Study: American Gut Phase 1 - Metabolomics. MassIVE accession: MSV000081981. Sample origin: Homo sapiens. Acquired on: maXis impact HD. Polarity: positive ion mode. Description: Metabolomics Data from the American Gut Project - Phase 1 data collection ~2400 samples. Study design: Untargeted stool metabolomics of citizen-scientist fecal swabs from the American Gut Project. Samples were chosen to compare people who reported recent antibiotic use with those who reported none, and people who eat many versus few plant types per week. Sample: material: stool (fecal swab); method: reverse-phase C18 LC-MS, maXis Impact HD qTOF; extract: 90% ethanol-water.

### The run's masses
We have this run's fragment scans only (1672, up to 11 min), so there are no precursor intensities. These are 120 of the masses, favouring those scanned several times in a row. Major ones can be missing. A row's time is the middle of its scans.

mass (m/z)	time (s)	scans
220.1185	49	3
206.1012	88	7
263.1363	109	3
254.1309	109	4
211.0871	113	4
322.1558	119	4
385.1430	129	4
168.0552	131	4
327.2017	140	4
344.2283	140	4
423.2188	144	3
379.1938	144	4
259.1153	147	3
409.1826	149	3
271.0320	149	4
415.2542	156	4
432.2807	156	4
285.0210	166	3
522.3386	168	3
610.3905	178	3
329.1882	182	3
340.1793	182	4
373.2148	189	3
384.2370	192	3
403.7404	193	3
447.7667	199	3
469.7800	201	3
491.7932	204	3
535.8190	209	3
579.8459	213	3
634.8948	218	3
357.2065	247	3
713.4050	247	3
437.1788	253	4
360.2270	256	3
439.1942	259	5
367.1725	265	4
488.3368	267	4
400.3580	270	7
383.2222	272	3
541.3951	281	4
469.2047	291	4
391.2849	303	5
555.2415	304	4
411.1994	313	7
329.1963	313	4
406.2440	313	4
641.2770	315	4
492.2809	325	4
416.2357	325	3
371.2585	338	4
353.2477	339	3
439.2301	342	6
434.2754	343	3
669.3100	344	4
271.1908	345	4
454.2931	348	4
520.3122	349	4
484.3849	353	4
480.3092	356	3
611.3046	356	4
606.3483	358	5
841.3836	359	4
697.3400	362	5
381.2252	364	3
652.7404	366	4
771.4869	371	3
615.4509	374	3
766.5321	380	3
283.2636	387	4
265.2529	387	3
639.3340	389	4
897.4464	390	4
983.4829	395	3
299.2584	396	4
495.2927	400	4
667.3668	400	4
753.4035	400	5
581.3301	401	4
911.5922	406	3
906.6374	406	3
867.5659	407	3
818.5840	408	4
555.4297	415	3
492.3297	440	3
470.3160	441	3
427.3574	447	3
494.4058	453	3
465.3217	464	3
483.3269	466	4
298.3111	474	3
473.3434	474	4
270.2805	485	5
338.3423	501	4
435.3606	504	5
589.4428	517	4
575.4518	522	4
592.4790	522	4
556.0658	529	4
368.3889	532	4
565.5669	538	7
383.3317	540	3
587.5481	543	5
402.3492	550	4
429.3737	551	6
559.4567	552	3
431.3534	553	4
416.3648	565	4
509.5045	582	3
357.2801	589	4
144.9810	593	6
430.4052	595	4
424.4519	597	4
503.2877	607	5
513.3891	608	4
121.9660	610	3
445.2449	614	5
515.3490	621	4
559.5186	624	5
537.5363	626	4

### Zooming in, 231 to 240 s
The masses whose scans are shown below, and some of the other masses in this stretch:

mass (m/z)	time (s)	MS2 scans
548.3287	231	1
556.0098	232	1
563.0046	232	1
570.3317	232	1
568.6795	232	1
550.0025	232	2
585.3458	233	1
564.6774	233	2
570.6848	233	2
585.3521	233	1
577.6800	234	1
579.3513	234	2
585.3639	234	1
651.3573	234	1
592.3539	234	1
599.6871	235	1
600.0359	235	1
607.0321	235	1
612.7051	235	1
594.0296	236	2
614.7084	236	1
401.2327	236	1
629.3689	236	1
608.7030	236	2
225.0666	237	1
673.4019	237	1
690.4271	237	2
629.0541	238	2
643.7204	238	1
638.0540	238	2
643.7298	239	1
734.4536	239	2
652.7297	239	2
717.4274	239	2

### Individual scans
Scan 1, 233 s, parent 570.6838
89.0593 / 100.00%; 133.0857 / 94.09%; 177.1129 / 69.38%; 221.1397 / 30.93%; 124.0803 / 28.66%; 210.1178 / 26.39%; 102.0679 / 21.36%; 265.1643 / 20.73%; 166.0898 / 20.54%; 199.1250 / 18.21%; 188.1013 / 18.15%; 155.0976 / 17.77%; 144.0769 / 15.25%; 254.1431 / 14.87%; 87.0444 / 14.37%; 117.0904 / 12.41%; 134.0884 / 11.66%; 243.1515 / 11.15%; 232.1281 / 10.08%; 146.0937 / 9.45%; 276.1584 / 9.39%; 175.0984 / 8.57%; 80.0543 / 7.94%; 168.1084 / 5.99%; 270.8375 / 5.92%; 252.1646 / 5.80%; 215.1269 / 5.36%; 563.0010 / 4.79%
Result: Low-mass fragments fit 89.0593 C4H9O2+, 87.0444 C4H7O2+. Often a marker: 89.0593 (polyethylene glycol unit); isomers are possible.

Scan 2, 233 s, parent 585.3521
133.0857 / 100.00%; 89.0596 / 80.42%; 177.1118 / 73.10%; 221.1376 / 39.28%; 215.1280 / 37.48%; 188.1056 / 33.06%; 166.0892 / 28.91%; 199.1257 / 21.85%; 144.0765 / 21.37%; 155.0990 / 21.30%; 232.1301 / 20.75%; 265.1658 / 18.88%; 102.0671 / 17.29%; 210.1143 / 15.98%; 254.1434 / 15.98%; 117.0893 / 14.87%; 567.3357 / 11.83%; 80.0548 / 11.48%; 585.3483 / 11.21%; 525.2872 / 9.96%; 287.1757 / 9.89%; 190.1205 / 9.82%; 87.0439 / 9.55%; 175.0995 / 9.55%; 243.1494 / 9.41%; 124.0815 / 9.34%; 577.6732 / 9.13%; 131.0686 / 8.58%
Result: Likely formula C27H52O13 ([M+H]+, ion C27H53O13+). A better scan would help confirm this. Confidence 0.73.
Assigned peaks:
585.3483: precursor
567.3357: C27H51O12+ (loss of H2O)
525.2872: C24H45O12+ (loss of C3H8O)
221.1376: C10H21O5+
215.1280: C11H19O4+
89.0596: C4H9O2+
87.0439: C4H7O2+
Possible structures for C27H52O13 [M+H]+ (probability):
O=C(O)CCCCCCCC(=O)OCCOCCOCCOCCOCCOCCOCCOCCOCCO (in silico): 0.07
C#CCOCCOCCOCCOCCOCCOCCOCCOCCOCCOCCOCCOCCO: 0.05
not listed: 0.88

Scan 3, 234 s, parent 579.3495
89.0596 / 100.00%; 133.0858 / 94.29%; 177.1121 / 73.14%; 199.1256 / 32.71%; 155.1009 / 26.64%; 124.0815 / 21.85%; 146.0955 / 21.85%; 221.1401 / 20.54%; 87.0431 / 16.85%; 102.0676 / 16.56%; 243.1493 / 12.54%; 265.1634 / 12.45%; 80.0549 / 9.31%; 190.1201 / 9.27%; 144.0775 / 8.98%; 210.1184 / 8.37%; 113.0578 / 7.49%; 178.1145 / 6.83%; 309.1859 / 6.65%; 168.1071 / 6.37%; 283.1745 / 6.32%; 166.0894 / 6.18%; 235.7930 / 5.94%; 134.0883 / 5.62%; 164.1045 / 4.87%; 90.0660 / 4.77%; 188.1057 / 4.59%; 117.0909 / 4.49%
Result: Best ion formula, uncertain: C32H51O9+. A better scan would help confirm this. Confidence 0.85.
Assigned peaks:
309.1859: C21H25O2+
283.1745: C12H27O7+
265.1634: C12H25O6+
117.0909: C6H13O2+
87.0431: C4H7O2+

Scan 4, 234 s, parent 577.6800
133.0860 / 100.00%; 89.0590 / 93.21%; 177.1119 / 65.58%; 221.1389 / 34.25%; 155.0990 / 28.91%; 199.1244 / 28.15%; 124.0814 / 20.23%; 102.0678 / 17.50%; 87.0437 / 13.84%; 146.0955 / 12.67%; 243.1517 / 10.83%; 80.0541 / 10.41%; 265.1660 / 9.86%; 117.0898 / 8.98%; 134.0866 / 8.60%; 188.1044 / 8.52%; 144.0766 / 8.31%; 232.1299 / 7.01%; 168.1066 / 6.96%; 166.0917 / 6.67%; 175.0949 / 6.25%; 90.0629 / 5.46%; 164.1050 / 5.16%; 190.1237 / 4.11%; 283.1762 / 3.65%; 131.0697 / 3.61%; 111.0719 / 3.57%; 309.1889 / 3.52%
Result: Low-mass fragments fit 146.0955 C10H12N+, 89.0590 C4H9O2+, 87.0437 C4H7O2+. Often a marker: 89.0590 (polyethylene glycol unit); isomers are possible.

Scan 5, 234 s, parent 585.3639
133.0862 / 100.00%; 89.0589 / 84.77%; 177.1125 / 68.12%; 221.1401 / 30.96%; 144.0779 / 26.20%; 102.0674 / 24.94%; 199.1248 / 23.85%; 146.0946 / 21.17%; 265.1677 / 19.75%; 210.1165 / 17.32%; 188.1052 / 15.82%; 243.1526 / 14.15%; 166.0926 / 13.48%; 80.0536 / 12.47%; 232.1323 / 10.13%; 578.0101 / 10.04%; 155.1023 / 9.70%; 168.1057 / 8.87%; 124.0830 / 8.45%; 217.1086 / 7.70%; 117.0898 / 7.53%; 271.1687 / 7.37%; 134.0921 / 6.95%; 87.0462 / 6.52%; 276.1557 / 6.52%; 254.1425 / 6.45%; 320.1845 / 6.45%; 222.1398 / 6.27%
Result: Low-mass fragments fit 89.0589 C4H9O2+. Often a marker: 89.0589 (polyethylene glycol unit); isomers are possible.

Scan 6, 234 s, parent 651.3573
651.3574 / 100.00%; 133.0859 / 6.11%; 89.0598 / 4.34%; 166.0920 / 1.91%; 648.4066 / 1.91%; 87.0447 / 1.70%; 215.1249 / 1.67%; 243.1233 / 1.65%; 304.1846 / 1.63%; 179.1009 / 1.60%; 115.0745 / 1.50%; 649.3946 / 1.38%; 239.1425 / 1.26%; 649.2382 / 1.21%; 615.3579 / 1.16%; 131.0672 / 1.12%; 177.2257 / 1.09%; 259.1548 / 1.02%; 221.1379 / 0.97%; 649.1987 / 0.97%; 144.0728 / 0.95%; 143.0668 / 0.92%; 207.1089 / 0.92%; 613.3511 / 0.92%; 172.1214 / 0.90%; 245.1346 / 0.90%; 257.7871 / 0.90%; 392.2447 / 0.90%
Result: Best ion formula, uncertain: C29H56NaO14+. This ion alone may not settle the call.

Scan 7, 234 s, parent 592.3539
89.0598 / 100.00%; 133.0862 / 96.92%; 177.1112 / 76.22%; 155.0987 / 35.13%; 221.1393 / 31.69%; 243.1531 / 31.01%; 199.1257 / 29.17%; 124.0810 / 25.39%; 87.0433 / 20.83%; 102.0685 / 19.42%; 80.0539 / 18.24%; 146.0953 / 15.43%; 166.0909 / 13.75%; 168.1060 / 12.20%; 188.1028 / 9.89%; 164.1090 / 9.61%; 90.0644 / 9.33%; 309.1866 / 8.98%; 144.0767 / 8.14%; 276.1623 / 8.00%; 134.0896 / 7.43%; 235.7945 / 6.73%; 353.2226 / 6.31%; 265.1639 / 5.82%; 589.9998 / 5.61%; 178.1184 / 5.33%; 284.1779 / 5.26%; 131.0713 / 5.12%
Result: Low-mass fragments fit 146.0953 C10H12N+, 89.0598 C4H9O2+, 87.0433 C4H7O2+. Often a marker: 89.0598 (polyethylene glycol unit); isomers are possible.

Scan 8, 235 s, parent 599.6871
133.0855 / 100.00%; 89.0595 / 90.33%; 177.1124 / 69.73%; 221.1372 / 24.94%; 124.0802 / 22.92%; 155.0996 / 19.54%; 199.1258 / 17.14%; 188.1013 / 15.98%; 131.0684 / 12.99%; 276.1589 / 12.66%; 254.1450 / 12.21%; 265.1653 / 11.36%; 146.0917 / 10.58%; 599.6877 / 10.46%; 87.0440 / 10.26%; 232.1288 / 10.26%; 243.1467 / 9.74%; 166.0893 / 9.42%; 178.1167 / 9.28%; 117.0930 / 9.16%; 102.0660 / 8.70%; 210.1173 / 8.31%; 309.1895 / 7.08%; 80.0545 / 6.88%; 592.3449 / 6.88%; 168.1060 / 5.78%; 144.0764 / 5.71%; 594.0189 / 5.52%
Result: Low-mass fragments fit 146.0917 C5H12N3O2+, 89.0595 C4H9O2+, 87.0440 C4H7O2+. Often a marker: 89.0595 (polyethylene glycol unit); isomers are possible.

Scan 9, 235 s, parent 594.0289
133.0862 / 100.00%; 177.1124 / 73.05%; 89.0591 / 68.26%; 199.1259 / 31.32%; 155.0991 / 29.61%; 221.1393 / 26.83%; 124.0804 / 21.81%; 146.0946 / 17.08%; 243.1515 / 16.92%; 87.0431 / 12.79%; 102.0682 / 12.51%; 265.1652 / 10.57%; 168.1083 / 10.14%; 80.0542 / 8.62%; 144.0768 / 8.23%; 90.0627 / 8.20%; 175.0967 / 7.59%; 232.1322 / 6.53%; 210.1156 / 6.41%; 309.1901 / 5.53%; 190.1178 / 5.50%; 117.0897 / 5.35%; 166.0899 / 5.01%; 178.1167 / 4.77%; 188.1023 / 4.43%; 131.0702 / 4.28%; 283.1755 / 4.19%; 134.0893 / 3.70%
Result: Best ion formula, uncertain: C25H20BrF3N3O4S+. This ion alone may not settle the call.

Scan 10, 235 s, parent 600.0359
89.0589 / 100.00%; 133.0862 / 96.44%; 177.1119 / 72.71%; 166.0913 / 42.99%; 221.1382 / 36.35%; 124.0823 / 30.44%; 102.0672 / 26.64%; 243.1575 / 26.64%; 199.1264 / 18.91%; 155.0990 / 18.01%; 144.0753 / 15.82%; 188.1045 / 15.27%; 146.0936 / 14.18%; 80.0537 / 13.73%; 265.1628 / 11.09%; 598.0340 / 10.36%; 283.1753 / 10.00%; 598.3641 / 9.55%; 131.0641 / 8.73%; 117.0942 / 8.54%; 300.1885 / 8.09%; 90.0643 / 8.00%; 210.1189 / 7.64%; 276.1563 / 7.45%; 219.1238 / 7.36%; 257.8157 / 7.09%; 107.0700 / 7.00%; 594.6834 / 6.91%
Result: Low-mass fragments fit 107.0700 C4H11O3+, 89.0589 C4H9O2+. Often a marker: 89.0589 (polyethylene glycol unit); isomers are possible.

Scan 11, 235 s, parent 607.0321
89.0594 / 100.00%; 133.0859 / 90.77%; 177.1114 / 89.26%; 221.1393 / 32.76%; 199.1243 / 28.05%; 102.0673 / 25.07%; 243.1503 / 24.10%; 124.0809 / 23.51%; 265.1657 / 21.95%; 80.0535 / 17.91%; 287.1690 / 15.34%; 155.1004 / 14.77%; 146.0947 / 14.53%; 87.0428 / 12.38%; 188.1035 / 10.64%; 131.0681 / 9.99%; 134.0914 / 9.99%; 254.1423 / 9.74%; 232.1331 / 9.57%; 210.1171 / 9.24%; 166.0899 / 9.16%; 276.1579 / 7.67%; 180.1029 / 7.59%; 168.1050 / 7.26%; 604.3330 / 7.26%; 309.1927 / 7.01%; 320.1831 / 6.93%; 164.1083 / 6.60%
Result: Low-mass fragments fit 89.0594 C4H9O2+. Often a marker: 89.0594 (polyethylene glycol unit); isomers are possible.

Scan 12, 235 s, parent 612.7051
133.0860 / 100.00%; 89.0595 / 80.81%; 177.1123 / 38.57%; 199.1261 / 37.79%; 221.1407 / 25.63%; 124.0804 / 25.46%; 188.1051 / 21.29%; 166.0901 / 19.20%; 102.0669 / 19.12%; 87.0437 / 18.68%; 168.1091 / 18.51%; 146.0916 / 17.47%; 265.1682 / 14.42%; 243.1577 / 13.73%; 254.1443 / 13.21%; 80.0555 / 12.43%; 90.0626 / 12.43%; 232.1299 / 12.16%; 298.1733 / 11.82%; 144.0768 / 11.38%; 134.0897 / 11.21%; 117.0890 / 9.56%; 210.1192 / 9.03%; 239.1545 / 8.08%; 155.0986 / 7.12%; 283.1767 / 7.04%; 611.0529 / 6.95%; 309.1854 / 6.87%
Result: Low-mass fragments fit 146.0916 C5H12N3O2+, 89.0595 C4H9O2+, 87.0437 C4H7O2+. Often a marker: 89.0595 (polyethylene glycol unit); isomers are possible.

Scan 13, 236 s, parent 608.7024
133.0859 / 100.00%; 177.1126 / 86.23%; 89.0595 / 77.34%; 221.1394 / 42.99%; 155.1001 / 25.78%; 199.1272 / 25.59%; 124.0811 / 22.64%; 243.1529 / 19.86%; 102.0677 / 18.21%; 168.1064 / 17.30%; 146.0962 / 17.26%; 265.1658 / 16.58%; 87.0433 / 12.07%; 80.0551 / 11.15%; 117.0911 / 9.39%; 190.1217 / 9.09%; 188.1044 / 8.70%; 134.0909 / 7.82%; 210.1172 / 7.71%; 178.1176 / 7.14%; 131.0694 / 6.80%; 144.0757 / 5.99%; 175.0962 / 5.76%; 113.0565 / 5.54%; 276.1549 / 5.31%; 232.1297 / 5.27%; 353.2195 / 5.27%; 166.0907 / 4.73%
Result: Low-mass fragments fit 146.0962 C10H12N+, 144.0757 C5H10N3O2+, 117.0911 C6H13O2+, 89.0595 C4H9O2+, 87.0433 C4H7O2+. Often a marker: 89.0595 (polyethylene glycol unit); isomers are possible.

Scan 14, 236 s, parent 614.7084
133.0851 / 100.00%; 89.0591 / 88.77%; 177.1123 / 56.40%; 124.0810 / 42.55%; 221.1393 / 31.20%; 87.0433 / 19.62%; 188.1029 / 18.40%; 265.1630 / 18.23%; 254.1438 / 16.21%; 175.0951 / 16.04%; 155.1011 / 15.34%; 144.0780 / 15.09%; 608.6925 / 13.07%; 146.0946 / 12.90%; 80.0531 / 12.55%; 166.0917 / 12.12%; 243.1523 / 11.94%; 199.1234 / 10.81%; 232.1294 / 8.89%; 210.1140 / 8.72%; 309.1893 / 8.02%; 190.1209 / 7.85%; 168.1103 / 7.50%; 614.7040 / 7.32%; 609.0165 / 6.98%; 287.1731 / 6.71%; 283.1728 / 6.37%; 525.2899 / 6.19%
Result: Low-mass fragments fit 89.0591 C4H9O2+, 87.0433 C4H7O2+. Often a marker: 89.0591 (polyethylene glycol unit); isomers are possible.

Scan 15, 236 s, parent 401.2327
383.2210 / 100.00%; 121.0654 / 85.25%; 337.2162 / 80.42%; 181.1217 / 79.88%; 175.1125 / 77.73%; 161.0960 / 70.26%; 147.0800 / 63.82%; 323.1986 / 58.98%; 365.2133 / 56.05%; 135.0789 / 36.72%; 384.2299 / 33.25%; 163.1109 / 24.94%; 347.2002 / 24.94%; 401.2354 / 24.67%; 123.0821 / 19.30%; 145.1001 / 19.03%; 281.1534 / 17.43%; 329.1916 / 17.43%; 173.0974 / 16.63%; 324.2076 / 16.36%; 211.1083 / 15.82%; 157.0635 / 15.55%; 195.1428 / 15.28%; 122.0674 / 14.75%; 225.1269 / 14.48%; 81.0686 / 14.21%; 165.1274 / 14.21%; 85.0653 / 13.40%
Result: Likely formula C24H32O5 ([M+H]+, ion C24H33O5+). Confidence 0.83.
Assigned peaks:
401.2354: precursor
384.2299: C24H32O4+•
383.2210: C24H31O4+ (loss of H2O)
347.2002: C24H27O2+ (loss of 3 H2O)
337.2162: C23H29O2+ (loss of CH2O2 + H2O)
324.2076: C22H28O2+•
323.1986: C22H27O2+ (loss of C2H6O3)
281.1534: C19H21O2+
225.1269: C16H17O+
181.1217: C11H17O2+
165.1274: C11H17O+
163.1109: C11H15O+
161.0960: C11H13O+
157.0635: C11H9O+
147.0800: C10H11O+
145.1001: C11H13+
121.0654: C8H9O+
85.0653: C5H9O+
Possible structures for C24H32O5 [M+H]+ (probability):
LucidoneB, CC(=O)C1CC(=O)C2(C)C3=C(C(=O)CC12C)C1(C)CCC(=O)C(C)(C)C1CC3O: 0.21
CC(CCC(=O)O)C1CCC2C3C(=O)C=C4CC(=O)CCC4(C)C3CC(=O)C12C: 0.09
Lucidone H, CC(=O)C1CC(O)C2(C)C3=C(C(=O)CC12C)C1(C)CCC(=O)C(C)(C)C1CC3=O: 0.06
3,7,12-Trioxochol-4-en-24-oic Acid, CC(CCC(=O)O)C1CCC2C3C(=O)CC4=CC(=O)CCC4(C)C3CC(=O)C12C: 0.05
not listed: 0.59

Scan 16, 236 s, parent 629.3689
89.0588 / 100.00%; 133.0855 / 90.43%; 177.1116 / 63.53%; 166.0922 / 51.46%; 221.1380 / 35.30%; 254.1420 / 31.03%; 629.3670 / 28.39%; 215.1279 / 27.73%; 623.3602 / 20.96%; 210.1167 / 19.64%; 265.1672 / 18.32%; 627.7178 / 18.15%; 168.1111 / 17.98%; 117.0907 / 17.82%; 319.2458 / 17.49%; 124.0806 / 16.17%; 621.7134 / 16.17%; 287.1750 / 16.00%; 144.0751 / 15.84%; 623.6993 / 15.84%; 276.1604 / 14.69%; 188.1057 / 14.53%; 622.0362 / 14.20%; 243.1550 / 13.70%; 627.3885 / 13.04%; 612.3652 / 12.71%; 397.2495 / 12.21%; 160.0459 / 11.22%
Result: Best ion formula, uncertain: C29H57O14+.

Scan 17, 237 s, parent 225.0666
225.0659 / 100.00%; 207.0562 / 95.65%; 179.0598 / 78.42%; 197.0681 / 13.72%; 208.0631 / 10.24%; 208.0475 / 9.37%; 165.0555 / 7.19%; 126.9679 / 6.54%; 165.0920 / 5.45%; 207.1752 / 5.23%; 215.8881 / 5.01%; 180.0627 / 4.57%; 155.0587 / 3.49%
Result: Likely phenazine-1-carboxylic acid, O=C(O)c1cccc2nc3ccccc3nc12 (C13H8N2O2, [M+H]+). A better scan would help confirm this. Confidence 0.88.
Assigned peaks:
225.0659: precursor
208.0631: C13H8N2O+•
207.0562: C13H7N2O+ (loss of H2O)
179.0598: C12H7N2+ (loss of CH2O2)
Possible structures for C13H8N2O2 [M+H]+ (probability):
phenazine-1-carboxylic acid, O=C(O)c1cccc2nc3ccccc3nc12: 0.88
not listed: 0.12

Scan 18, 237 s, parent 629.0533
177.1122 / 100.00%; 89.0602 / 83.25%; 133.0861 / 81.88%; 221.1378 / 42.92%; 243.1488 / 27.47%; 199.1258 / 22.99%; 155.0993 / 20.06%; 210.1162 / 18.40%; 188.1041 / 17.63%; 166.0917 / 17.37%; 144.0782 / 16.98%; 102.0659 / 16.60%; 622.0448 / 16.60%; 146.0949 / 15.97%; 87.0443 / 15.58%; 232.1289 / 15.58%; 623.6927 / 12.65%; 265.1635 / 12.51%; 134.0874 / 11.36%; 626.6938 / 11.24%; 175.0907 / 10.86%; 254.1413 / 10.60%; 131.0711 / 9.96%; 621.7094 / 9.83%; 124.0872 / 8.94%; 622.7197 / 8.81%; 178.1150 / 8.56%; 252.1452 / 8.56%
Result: Low-mass fragments fit 89.0602 C4H9O2+, 87.0443 C4H7O2+. Often a marker: 89.0602 (polyethylene glycol unit); isomers are possible.

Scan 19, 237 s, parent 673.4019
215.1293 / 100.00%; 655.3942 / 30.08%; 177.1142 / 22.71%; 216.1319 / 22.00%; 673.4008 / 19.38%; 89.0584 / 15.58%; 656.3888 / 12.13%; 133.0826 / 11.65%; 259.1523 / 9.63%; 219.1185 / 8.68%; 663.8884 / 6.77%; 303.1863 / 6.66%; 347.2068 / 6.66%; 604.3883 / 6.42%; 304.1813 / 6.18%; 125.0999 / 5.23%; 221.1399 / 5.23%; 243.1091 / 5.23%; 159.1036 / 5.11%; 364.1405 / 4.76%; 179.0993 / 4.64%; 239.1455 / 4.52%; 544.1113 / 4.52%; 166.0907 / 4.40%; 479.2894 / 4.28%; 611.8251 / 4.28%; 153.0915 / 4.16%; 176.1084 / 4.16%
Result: Best ion formula, uncertain: C31H61O15+. A better scan would help confirm this.

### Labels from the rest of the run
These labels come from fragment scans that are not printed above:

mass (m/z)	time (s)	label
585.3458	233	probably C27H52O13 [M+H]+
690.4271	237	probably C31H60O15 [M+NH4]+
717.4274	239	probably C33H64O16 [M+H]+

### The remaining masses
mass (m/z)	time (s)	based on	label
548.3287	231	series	likely an ethoxylated polymer, in a series with steps of C2H4O
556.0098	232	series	likely an ethoxylated polymer, in a series with steps of C2H4O
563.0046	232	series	likely an ethoxylated polymer, in a series with steps of C2H4O
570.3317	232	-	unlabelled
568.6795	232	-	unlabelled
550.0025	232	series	likely an ethoxylated polymer, in a series with steps of C2H4O
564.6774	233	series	likely an ethoxylated polymer, in a series with steps of C2H4O
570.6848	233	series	likely an ethoxylated polymer, in a series with steps of C2H4O
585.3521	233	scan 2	probably C27H52O13 [M+H]+
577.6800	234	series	likely an ethoxylated polymer, in a series with steps of C2H4O
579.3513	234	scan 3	tentatively C32H51O9+, in a PEG-type series, so probably a contaminant
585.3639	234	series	likely an ethoxylated polymer, in a series with steps of C2H4O
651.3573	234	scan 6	tentatively C29H56NaO14+
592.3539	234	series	likely an ethoxylated polymer, in a series with steps of C2H4O
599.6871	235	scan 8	unlabelled
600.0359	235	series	likely an ethoxylated polymer, in a series with steps of C2H4O
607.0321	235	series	likely an ethoxylated polymer, in a series with steps of C2H4O
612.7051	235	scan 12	unlabelled
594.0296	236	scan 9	tentatively C25H20BrF3N3O4S+
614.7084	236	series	likely an ethoxylated polymer, in a series with steps of C2H4O
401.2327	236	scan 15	probably C24H32O5 [M+H]+
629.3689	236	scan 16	tentatively C29H57O14+
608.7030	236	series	likely an ethoxylated polymer, in a series with steps of C2H4O
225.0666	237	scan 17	likely phenazine-1-carboxylic acid, C13H8N2O2 [M+H]+
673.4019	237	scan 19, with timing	probably [M+H]+ of the molecule that gives 690.4271 (C31H60O15)
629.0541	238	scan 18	unlabelled
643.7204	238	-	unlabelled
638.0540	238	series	likely an ethoxylated polymer, in a series with steps of C2H4O
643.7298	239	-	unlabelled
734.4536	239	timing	probably [M+NH4]+ of the molecule that gives 717.4274 (C33H64O16)
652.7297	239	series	likely an ethoxylated polymer, in a series with steps of C2H4O

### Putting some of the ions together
- At 237 s, 2 masses probably come from one molecule, C31H60O15: 690.4271 [M+NH4]+ and 673.4019 [M+H]+.
- At 239 s, 2 masses probably come from one molecule, C33H64O16: 717.4274 [M+H]+ and 734.4536 [M+NH4]+.